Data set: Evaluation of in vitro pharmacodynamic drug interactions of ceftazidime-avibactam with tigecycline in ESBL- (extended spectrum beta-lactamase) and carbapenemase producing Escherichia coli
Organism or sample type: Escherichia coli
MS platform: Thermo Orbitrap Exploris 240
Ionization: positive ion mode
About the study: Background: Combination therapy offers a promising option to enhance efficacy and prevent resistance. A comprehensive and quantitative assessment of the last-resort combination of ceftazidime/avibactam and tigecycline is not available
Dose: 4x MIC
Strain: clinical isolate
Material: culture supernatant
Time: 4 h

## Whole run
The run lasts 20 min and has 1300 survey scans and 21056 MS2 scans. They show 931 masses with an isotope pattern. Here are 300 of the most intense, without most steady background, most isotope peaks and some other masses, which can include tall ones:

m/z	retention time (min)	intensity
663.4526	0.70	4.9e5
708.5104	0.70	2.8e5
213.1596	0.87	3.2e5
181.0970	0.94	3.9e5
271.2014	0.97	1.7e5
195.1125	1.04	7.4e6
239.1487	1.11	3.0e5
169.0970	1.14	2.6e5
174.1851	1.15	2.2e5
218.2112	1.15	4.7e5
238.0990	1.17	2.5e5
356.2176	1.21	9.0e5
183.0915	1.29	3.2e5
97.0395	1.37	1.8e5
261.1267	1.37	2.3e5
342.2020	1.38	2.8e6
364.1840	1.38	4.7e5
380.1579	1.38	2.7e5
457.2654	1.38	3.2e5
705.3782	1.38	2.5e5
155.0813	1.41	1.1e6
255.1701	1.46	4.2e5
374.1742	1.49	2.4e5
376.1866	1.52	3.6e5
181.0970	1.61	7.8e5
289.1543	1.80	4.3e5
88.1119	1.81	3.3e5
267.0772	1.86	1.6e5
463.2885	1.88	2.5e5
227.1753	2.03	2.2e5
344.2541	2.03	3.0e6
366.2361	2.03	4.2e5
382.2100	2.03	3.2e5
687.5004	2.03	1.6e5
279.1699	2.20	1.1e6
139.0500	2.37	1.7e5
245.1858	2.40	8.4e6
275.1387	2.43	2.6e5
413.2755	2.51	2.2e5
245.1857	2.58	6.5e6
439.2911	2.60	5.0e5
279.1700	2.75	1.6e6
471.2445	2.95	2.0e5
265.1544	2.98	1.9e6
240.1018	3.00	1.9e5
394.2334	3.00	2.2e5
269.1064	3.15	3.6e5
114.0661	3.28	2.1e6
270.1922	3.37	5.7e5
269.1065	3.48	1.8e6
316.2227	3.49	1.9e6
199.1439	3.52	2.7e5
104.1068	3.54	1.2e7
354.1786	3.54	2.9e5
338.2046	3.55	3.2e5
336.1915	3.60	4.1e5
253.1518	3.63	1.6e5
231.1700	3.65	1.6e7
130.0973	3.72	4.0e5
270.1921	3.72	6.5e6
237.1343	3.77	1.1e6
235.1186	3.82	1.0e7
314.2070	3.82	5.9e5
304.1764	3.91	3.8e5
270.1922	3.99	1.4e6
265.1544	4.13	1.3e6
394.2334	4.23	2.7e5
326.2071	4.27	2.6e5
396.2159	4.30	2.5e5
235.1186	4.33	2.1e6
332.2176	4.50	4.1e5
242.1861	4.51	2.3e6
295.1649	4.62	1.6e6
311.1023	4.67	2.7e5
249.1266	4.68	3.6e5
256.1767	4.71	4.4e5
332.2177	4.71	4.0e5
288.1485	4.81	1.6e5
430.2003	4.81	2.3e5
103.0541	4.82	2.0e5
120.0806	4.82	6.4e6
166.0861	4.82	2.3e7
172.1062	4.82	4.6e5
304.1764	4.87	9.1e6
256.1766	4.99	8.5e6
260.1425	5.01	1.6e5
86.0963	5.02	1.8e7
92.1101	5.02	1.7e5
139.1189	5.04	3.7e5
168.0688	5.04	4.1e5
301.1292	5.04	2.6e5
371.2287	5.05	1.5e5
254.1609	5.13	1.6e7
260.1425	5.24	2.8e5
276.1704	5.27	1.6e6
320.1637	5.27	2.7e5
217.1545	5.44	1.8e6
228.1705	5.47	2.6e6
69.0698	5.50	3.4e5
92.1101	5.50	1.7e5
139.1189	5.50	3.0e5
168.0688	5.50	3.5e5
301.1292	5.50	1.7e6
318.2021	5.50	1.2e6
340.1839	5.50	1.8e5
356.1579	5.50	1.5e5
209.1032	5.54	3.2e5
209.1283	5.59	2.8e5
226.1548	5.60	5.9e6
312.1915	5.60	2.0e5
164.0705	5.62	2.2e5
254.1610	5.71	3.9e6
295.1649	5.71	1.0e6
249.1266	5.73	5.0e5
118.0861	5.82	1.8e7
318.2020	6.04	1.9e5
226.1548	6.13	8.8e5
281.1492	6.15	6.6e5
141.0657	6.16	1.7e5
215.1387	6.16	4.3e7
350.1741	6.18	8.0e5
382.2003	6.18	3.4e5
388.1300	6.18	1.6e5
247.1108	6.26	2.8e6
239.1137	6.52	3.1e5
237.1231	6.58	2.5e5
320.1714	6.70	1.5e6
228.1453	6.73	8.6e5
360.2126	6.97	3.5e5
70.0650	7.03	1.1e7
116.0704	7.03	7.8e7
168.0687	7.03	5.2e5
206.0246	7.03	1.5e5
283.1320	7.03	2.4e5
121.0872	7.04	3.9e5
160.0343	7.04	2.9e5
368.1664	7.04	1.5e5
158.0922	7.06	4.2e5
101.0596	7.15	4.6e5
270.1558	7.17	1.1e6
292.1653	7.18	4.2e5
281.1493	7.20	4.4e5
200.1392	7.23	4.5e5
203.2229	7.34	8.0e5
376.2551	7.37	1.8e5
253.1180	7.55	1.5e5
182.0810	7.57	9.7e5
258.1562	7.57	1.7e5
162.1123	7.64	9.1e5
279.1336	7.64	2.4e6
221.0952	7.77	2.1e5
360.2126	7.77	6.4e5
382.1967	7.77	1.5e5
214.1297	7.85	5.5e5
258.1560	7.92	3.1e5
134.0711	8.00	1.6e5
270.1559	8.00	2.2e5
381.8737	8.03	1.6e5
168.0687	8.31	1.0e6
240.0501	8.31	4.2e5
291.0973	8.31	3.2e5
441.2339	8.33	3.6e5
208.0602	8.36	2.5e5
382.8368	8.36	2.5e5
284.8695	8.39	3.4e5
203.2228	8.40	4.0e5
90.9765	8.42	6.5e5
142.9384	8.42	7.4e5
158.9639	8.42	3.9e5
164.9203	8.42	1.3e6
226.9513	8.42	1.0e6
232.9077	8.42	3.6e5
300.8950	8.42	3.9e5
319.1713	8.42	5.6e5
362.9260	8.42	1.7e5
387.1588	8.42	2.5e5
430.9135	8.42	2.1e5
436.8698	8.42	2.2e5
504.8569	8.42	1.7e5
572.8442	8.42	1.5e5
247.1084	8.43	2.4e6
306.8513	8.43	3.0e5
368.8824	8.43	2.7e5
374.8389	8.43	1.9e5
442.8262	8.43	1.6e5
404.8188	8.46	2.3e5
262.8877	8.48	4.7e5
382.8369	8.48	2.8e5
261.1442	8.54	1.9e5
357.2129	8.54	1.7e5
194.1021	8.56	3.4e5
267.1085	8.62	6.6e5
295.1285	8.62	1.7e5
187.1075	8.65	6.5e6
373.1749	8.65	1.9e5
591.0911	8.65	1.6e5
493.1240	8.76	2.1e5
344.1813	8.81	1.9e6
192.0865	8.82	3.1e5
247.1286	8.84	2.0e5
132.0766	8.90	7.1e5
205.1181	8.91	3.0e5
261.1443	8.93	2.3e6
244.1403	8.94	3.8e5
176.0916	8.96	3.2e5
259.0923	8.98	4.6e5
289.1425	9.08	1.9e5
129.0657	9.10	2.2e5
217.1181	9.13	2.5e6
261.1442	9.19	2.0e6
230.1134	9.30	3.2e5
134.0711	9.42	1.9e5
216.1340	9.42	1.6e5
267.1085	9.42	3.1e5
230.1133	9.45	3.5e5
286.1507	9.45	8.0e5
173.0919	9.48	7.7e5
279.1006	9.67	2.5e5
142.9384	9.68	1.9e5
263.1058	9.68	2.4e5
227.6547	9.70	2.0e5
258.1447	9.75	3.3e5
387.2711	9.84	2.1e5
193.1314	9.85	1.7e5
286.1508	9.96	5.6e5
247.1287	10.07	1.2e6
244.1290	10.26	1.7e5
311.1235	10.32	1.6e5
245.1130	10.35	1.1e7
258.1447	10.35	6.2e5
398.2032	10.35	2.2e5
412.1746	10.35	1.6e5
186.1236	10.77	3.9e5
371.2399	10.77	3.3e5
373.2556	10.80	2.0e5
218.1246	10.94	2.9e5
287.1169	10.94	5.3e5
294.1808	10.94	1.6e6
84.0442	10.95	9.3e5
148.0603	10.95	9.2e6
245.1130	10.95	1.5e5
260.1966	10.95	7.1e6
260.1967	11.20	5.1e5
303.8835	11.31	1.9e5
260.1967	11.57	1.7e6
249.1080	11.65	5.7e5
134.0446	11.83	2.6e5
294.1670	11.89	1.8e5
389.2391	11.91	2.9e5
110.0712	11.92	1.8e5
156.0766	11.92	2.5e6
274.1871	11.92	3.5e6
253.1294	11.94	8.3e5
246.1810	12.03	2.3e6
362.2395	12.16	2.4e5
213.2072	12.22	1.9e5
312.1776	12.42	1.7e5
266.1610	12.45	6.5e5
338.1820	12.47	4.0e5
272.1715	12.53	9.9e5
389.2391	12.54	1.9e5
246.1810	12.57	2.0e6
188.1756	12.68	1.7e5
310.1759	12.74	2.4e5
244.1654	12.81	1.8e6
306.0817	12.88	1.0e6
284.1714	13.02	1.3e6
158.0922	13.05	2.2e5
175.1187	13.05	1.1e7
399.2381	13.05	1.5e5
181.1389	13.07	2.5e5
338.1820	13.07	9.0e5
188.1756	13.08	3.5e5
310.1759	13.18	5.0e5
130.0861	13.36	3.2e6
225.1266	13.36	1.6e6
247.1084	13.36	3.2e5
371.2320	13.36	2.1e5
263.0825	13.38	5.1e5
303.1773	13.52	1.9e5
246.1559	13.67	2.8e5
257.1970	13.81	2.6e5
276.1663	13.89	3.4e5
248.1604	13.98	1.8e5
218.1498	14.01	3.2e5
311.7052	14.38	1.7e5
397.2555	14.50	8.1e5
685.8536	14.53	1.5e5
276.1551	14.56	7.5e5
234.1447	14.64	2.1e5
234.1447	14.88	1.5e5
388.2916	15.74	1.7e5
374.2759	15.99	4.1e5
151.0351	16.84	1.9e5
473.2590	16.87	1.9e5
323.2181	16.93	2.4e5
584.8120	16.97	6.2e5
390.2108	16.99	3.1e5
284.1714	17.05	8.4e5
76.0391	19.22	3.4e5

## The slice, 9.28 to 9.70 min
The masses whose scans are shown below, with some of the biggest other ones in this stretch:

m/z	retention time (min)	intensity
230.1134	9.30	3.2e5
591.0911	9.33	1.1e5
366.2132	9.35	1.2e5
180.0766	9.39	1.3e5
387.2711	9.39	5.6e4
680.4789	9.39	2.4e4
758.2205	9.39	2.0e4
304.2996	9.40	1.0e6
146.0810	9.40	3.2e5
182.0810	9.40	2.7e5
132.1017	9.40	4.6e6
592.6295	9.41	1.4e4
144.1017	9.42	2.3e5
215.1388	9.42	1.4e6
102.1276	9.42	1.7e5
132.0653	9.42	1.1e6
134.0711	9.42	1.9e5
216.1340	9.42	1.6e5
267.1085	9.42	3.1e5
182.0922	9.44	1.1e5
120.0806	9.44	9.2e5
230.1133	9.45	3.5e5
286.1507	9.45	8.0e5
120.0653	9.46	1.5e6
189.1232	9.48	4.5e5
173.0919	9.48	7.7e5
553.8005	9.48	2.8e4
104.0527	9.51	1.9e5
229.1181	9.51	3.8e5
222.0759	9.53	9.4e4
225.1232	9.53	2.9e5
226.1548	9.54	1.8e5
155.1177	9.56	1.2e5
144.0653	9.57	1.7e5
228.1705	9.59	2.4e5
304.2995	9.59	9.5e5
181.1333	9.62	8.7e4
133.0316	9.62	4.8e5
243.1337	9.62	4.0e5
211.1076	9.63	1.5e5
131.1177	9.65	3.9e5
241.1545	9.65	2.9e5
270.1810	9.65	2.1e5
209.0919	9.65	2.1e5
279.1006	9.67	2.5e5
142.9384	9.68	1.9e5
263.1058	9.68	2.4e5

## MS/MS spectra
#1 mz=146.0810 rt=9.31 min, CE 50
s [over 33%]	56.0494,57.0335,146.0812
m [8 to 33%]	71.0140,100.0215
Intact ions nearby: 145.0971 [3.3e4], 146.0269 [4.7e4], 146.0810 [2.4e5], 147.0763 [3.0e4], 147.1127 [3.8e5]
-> Composition C6H12NO3+; not identified further. Confidence 0.99.
Peak assignments:
  146.0812 = C6H12NO3+ precursor
  57.0335 = C3H5O+
  56.0494 = C3H6N+

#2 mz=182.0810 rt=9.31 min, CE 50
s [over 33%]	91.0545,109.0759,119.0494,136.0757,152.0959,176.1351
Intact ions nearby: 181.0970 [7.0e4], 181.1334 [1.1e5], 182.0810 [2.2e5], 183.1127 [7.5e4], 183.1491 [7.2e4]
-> Ion C9H12NO3+, likely [M+H]+ of C9H11NO3; structure open. Confidence 0.95.
Possible structures for C9H11NO3 [M+H]+ (probability):
  3-Hydroxyphenylalanine, NC(Cc1cccc(O)c1)C(=O)O (37%)
  Tyrosine, NC(Cc1ccc(O)cc1)C(=O)O (3%)
  none of these (60%)
Peak assignments:
  136.0757 = C8H10NO+
  119.0494 = C8H7O+
  91.0545 = C7H7+

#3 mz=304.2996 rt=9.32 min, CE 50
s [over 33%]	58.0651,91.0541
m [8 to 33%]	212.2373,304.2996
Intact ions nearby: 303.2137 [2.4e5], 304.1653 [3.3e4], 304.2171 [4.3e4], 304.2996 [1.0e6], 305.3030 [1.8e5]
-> Benzododecinium, CCCCCCCCCCCC[N+](C)(C)Cc1ccccc1 or a close isomer (C21H38N, [M]+). Confidence 0.97. Class: Benzene and substituted derivatives.
Peak assignments:
  304.2996 = C21H38N+ precursor
  212.2373 = C14H30N+
  91.0541 = C7H7+
  58.0651 = C3H8N+

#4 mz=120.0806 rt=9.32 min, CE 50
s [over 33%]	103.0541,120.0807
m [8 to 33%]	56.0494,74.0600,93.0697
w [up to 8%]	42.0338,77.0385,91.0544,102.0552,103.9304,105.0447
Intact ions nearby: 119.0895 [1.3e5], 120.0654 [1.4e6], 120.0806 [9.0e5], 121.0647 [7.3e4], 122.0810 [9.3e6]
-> Composition C8H10N+; not identified further. May be an in-source fragment. Confidence 1.00.
Peak assignments:
  120.0807 = C8H10N+ precursor
  103.0541 = C8H7+
  93.0697 = C7H9+
  91.0544 = C7H7+
  77.0385 = C6H5+
  56.0494 = C3H6N+
  42.0338 = C2H4N+

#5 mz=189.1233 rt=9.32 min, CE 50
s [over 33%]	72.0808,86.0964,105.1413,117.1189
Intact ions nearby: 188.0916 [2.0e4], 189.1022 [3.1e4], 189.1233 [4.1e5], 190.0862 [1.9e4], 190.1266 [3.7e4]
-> Composition C8H17N2O3+; not identified further. Confidence 0.99. Class: Carboxylic acids and derivatives.
Peak assignments:
  86.0964 = C5H12N+
  72.0808 = C4H10N+

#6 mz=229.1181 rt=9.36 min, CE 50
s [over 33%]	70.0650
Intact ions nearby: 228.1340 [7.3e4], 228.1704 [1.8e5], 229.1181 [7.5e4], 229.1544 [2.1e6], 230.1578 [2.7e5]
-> Best ion formula, uncertain: C10H17N2O4+. Confidence 0.85. Class: Carboxylic acids and derivatives. The spectrum may be mixed.
Peak assignments:
  70.0650 = C4H8N+

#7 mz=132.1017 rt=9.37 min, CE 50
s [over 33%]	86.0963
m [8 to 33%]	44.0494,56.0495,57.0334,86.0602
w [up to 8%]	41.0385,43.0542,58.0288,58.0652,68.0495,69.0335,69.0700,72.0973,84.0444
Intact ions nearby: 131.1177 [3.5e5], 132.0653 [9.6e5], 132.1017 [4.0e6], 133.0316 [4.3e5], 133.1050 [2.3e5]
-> [M+H]+ of C6H13NO2; probably Leucine, CC(C)CC(N)C(=O)O or a near isomer. Confidence 0.83. Class: Carboxylic acids and derivatives.
Peak assignments:
  86.0963 = C5H12N+
  86.0602 = C4H8NO+
  69.0700 = C5H9+
  68.0495 = C4H6N+
  58.0288 = C2H4NO+
  57.0334 = C3H5O+
  56.0495 = C3H6N+
  44.0494 = C2H6N+
  41.0385 = C3H5+

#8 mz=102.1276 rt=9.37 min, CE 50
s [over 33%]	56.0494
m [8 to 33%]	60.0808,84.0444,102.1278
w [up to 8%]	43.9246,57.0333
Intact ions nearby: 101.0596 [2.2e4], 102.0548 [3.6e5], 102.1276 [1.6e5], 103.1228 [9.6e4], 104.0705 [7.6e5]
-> Ion C6H16N+, likely [M+H]+ of C6H15N; structure open. The spectrum may be mixed.

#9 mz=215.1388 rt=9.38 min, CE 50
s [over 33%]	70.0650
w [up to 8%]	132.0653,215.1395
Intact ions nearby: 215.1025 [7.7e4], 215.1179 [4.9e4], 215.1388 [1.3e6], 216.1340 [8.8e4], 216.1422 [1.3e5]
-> Ion C10H19N2O3+, likely [M+H]+ of C10H18N2O3; structure open. Confidence 0.82. Class: Carboxylic acids and derivatives.
Possible structures for C10H18N2O3 [M+H]+ (probability):
  H-Pro-Val-OH, CC(C)C(NC(=O)C1CCCN1)C(=O)O (23%)
  Valylproline, CC(C)C(N)C(=O)N1CCCC1C(=O)O (3%)
  none of these (74%)
Peak assignments:
  215.1395 = C10H19N2O3+ precursor
  70.0650 = C4H8N+

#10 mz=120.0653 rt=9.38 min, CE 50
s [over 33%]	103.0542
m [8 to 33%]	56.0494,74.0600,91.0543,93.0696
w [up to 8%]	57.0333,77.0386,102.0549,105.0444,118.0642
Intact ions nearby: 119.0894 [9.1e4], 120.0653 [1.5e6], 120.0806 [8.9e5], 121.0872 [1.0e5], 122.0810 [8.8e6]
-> Composition C4H10NO3+; not identified further.

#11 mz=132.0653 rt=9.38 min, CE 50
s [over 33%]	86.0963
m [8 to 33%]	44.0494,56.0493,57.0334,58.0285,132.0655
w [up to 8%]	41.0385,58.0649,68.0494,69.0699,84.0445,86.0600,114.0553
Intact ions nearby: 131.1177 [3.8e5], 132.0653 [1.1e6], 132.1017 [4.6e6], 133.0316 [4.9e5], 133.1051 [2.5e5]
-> Composition C5H10NO3+; not identified further. Some main peaks are unassigned, so the spectrum may be mixed. The spectrum may be mixed.

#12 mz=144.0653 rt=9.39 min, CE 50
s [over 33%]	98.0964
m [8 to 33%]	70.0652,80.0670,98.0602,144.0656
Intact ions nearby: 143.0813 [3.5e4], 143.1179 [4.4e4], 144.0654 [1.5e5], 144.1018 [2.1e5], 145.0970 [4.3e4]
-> Ion C6H10NO3+, likely [M+H]+ of C6H9NO3; structure open. Some main peaks are unassigned, so the spectrum may be mixed. The spectrum may be mixed.

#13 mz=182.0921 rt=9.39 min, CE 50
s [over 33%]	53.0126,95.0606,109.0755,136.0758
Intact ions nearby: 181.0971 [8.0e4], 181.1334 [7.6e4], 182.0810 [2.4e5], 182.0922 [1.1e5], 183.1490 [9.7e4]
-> Ion C8H12N3O2+, likely [M+H]+ of C8H11N3O2; structure open. Confidence 0.72. The spectrum may be mixed.
Peak assignments:
  109.0755 = C6H9N2+
  95.0606 = C5H7N2+
  53.0126 = C2HN2+

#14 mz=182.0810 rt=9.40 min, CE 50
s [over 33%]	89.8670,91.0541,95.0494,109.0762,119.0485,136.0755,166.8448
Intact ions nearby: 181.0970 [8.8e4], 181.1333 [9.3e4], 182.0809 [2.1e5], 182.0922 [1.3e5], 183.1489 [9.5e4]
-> [M+H]+ of C9H11NO3, probably Tyrosine, NC(Cc1ccc(O)cc1)C(=O)O. Confidence 0.86.
Possible structures for C9H11NO3 [M+H]+ (probability):
  Tyrosine, NC(Cc1ccc(O)cc1)C(=O)O (86%)
  none of these (14%)
Peak assignments:
  136.0755 = C8H10NO+ tyrosine immonium
  119.0485 = C8H7O+
  95.0494 = C6H7O+ (*c1ccc(O)cc1)
  91.0541 = C7H7+ benzyl/tropylium

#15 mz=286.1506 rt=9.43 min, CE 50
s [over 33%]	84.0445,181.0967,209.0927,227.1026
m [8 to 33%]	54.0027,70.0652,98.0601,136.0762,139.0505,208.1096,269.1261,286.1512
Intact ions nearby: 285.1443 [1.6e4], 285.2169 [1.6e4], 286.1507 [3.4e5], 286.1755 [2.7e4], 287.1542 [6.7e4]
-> Ion C11H20N5O4+, likely [M+H]+ of C11H19N5O4; structure open. Confidence 0.98. Class: Carboxylic acids and derivatives.
Possible structures for C11H19N5O4 [M+H]+ (probability):
  cyclo(L-arginyl-glutamyl), N=C(N)NCCCC1NC(=O)C(CCC(=O)O)NC1=O (48%)
  none of these (52%)
Peak assignments:
  286.1512 = C11H20N5O4+ precursor
  227.1026 = C10H15N2O4+
  209.0927 = C10H13N2O3+
  181.0967 = C9H13N2O2+
  139.0505 = C6H7N2O2+
  136.0762 = C8H10NO+
  98.0601 = C5H8NO+
  84.0445 = C4H6NO+
  70.0652 = C4H8N+

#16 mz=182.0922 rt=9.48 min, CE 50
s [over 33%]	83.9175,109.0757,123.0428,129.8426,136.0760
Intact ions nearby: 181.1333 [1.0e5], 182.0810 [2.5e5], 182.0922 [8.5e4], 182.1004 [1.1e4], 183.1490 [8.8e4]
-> Composition C8H12N3O2+; not identified further. A better scan would help confirm this. The spectrum may be mixed.

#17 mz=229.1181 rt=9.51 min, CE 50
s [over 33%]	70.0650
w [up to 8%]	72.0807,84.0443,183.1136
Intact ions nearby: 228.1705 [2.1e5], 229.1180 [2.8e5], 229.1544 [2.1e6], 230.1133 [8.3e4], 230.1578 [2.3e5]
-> Ion C10H17N2O4+, likely [M+H]+ of C10H16N2O4; structure open. Confidence 0.93. Class: Carboxylic acids and derivatives.
Peak assignments:
  70.0650 = C4H8N+

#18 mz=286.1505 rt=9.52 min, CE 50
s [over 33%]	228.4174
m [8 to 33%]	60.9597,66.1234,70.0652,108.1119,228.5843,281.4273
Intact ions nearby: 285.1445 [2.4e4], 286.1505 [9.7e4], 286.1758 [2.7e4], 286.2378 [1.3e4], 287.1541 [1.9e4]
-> Composition C11H20N5O4+; not identified further. A better scan would help confirm this. Some main peaks are unassigned, so the spectrum may be mixed.

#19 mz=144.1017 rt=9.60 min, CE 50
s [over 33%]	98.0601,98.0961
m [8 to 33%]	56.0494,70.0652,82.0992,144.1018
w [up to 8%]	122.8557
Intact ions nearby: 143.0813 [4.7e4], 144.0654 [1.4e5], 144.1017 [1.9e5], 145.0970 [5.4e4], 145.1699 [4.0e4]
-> Composition C7H14NO2+; not identified further. Confidence 1.00.
Peak assignments:
  144.1018 = C7H14NO2+ precursor
  98.0961 = C6H12N+
  98.0601 = C5H8NO+
  70.0652 = C4H8N+
  56.0494 = C3H6N+

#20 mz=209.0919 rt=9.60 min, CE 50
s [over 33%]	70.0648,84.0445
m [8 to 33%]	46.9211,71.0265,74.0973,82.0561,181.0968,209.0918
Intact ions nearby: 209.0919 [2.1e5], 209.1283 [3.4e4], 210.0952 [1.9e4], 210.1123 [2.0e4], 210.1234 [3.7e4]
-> Composition C10H13N2O3+; not identified further. Confidence 1.00. Class: Carboxylic acids and derivatives.
Possible structures (probability):
  1,7-diazatricyclo[7.3.0.03,7]dodecane-2,6,8-trione, O=C1C2CCC(=O)N2C(=O)C2CCCN12 as [M+H]+ (21%)
  Cyclo(Pro-Glu), O=C(O)CCC1NC(=O)C2CCCN2C1=O as [M+H-H2O]+ (10%)
  PyroGlu-Pro, O=C1CCC(C(=O)N2CCCC2C(=O)O)N1 as [M+H-H2O]+ (6%)
  none of these (63%)
Peak assignments:
  209.0918 = C10H13N2O3+ precursor
  181.0968 = C9H13N2O2+
  84.0445 = C4H6NO+
  70.0648 = C4H8N+

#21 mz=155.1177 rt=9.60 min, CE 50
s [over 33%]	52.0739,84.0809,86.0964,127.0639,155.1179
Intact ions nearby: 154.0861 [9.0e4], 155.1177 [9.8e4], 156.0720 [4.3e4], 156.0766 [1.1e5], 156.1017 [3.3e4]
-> Composition C8H15N2O+; not identified further. Confidence 0.97.
Peak assignments:
  155.1179 = C8H15N2O+ precursor
  86.0964 = C5H12N+
  84.0809 = C5H10N+

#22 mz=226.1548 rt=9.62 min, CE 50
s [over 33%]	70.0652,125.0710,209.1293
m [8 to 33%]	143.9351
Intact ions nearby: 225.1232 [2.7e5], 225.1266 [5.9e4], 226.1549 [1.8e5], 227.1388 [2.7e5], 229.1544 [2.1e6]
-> Composition C11H20N3O2+; not identified further. Confidence 0.97.
Peak assignments:
  209.1293 = C11H17N2O2+
  125.0710 = C6H9N2O+
  70.0652 = C4H8N+

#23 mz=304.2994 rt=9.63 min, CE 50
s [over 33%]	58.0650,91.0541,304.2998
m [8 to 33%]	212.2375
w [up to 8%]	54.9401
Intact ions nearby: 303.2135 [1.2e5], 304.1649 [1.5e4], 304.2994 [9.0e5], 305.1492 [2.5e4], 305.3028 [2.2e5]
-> Benzododecinium, CCCCCCCCCCCC[N+](C)(C)Cc1ccccc1 or a close isomer (C21H38N, [M]+). Confidence 0.97.
Peak assignments:
  304.2998 = C21H38N+ precursor
  212.2375 = C14H30N+
  91.0541 = C7H7+
  58.0650 = C3H8N+

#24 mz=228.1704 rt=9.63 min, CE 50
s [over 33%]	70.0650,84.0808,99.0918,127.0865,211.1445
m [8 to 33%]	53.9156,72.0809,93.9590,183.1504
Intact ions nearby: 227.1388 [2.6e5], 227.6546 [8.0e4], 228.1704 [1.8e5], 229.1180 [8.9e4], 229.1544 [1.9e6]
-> Composition C11H22N3O2+; not identified further. Confidence 0.99.
Possible structures for C11H21N3O2 [M+H]+ (probability):
  CC(C)CC1NC(=O)C(CCCN)NC1=O (in silico) (7%)
  3-(4-aminobutyl)-6-propan-2-ylpiperazine-2,5-dione, CC(C)C1NC(=O)C(CCCCN)NC1=O (in silico) (4%)
  none of these (89%)
Peak assignments:
  211.1445 = C11H19N2O2+
  127.0865 = C6H11N2O+
  99.0918 = C5H11N2+
  84.0808 = C5H10N+
  72.0809 = C4H10N+
  70.0650 = C4H8N+

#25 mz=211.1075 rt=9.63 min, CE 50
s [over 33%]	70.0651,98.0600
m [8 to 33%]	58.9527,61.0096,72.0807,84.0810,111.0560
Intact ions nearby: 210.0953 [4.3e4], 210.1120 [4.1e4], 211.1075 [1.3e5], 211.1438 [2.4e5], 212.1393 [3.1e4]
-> Composition C10H15N2O3+; not identified further. Confidence 0.99.
Peak assignments:
  111.0560 = C5H7N2O+
  98.0600 = C5H8NO+
  84.0810 = C5H10N+
  72.0807 = C4H10N+
  70.0651 = C4H8N+

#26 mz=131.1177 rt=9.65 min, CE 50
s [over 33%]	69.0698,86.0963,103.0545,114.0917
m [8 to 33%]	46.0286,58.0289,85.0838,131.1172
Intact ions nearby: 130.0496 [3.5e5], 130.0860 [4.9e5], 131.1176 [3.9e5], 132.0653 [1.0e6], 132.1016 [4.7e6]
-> Ion C6H15N2O+, likely [M+H]+ of C6H14N2O; structure open. Confidence 0.97. Class: Carboxylic acids and derivatives.
Possible structures for C6H14N2O [M+H]+ (probability):
  N-(5-aminopentyl)formamide, NCCCCCNC=O (45%)
  none of these (55%)
Peak assignments:
  131.1172 = C6H15N2O+ precursor
  114.0917 = C6H12NO+
  86.0963 = C5H12N+
  69.0698 = C5H9+
  58.0289 = C2H4NO+
  46.0286 = CH4NO+

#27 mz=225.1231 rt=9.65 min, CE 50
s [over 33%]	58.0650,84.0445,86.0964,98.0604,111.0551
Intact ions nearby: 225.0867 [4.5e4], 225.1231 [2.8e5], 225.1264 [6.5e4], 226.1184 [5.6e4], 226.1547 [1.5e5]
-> Composition C11H17N2O3+; not identified further. Confidence 0.98.
Peak assignments:
  111.0551 = C5H7N2O+
  98.0604 = C5H8NO+
  86.0964 = C5H12N+
  84.0445 = C4H6NO+
  58.0650 = C3H8N+

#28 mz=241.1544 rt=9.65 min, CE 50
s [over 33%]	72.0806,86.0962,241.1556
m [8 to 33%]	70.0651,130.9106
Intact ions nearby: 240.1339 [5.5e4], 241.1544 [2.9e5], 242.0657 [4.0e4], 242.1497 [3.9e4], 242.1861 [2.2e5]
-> Composition C12H21N2O3+; not identified further. Confidence 0.99.
Peak assignments:
  241.1556 = C12H21N2O3+ precursor
  86.0962 = C5H12N+
  72.0806 = C4H10N+
  70.0651 = C4H8N+

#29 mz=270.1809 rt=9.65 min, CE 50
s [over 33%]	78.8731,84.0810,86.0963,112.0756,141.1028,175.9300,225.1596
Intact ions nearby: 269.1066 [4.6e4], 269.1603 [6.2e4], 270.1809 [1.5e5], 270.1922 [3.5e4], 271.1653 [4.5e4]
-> Composition C13H24N3O3+; not identified further. Confidence 0.94. Class: Carboxylic acids and derivatives.
Peak assignments:
  225.1596 = C12H21N2O2+
  141.1028 = C7H13N2O+
  112.0756 = C6H10NO+
  86.0963 = C5H12N+
  84.0810 = C5H10N+

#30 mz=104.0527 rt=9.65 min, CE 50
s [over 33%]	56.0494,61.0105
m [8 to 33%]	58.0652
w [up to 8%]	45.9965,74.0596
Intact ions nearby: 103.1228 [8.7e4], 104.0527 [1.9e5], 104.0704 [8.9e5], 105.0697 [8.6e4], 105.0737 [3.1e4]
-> Composition C4H10NS+; not identified further. May be an in-source fragment. Confidence 1.00.
Peak assignments:
  61.0105 = C2H5S+
  58.0652 = C3H8N+
  56.0494 = C3H6N+

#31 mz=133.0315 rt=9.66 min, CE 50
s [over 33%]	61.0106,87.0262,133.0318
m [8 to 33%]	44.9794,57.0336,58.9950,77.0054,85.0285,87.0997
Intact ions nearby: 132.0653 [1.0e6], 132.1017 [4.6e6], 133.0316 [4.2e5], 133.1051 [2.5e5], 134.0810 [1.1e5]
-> Composition C5H9O2S+; not identified further. Confidence 1.00.
Peak assignments:
  133.0318 = C5H9O2S+ precursor
  87.0262 = C4H7S+
  85.0285 = C4H5O2+
  77.0054 = C2H5OS+
  61.0106 = C2H5S+
  58.9950 = C2H3S+
  57.0336 = C3H5O+
  44.9794 = CHS+

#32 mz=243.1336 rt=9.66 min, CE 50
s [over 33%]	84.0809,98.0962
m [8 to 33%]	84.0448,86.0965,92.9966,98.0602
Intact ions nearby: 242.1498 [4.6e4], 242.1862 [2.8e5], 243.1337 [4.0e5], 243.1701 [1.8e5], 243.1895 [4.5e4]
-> Composition C11H19N2O4+; not identified further. Confidence 0.99.
Peak assignments:
  98.0962 = C6H12N+
  98.0602 = C5H8NO+
  86.0965 = C5H12N+
  84.0809 = C5H10N+
  84.0448 = C4H6NO+

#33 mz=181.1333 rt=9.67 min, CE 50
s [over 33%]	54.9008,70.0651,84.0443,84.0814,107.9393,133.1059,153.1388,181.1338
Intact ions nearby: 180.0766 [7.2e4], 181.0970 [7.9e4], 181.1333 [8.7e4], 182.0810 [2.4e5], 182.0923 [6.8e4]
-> Composition C10H17N2O+; not identified further. Confidence 0.99.
Peak assignments:
  181.1338 = C10H17N2O+ precursor
  153.1388 = C9H17N2+
  84.0814 = C5H10N+
  84.0443 = C4H6NO+
  70.0651 = C4H8N+

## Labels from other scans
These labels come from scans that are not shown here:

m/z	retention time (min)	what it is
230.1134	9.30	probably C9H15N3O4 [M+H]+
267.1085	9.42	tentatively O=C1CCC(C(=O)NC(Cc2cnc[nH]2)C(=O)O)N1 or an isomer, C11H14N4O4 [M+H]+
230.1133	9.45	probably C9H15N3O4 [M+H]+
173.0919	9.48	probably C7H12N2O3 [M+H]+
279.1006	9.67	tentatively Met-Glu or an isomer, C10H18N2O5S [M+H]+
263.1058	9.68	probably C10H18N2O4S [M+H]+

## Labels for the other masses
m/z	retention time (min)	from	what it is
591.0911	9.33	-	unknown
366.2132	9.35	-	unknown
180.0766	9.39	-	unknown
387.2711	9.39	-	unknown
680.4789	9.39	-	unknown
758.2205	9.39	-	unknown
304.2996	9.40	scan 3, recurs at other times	Benzododecinium or an isomer, C21H38N [M]+, usually a lab contaminant (perhaps background, or a peak's tail)
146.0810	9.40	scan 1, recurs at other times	C6H12NO3+ (perhaps background, or a peak's tail)
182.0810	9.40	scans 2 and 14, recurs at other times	likely Tyrosine, C9H11NO3 [M+H]+ (perhaps background, or a peak's tail)
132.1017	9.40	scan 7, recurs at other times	likely Leucine or an isomer, C6H13NO2 [M+H]+ (perhaps background, or a peak's tail)
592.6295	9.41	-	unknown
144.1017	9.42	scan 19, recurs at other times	C7H14NO2+ (perhaps background, or a peak's tail)
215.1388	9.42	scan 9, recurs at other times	probably C10H18N2O3 [M+H]+ (perhaps background, or a peak's tail)
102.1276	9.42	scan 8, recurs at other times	probably C6H15N [M+H]+ (the spectrum may be mixed) (perhaps background, or a peak's tail)
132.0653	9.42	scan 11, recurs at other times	probably C5H10NO3+ (the spectrum may be mixed) (perhaps background, or a peak's tail)
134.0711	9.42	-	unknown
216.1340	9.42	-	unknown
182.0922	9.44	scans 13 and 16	probably C8H11N3O2 [M+H]+ (the spectrum may be mixed)
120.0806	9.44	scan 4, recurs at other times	C8H10N+ (perhaps background, or a peak's tail)
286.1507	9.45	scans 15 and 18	probably C11H19N5O4 [M+H]+
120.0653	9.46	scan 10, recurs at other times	probably C4H10NO3+ (perhaps background, or a peak's tail)
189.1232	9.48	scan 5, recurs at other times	C8H17N2O3+ (perhaps background, or a peak's tail)
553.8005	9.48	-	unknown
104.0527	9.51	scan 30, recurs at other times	C4H10NS+ (perhaps background, or a peak's tail)
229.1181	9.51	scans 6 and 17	probably C10H16N2O4 [M+H]+
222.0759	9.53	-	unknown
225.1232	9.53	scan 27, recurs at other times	C11H17N2O3+ (perhaps background, or a peak's tail)
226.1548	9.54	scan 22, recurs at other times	C11H20N3O2+ (perhaps background, or a peak's tail)
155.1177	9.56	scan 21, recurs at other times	C8H15N2O+ (perhaps background, or a peak's tail)
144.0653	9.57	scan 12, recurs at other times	probably C6H9NO3 [M+H]+ (the spectrum may be mixed) (perhaps background, or a peak's tail)
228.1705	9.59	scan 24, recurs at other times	C11H22N3O2+ (perhaps background, or a peak's tail)
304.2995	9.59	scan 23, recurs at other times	Benzododecinium or an isomer, C21H38N [M]+, usually a lab contaminant (perhaps background, or a peak's tail)
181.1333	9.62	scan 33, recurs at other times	C10H17N2O+ (perhaps background, or a peak's tail)
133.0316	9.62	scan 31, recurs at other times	C5H9O2S+ (perhaps background, or a peak's tail)
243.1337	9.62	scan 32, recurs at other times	C11H19N2O4+ (perhaps background, or a peak's tail)
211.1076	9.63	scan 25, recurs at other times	C10H15N2O3+ (perhaps background, or a peak's tail)
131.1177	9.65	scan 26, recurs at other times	probably C6H14N2O [M+H]+ (perhaps background, or a peak's tail)
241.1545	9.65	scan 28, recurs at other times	C12H21N2O3+ (perhaps background, or a peak's tail)
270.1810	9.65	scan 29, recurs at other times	C13H24N3O3+ (perhaps background, or a peak's tail)
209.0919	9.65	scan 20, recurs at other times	C10H13N2O3+ (perhaps background, or a peak's tail)
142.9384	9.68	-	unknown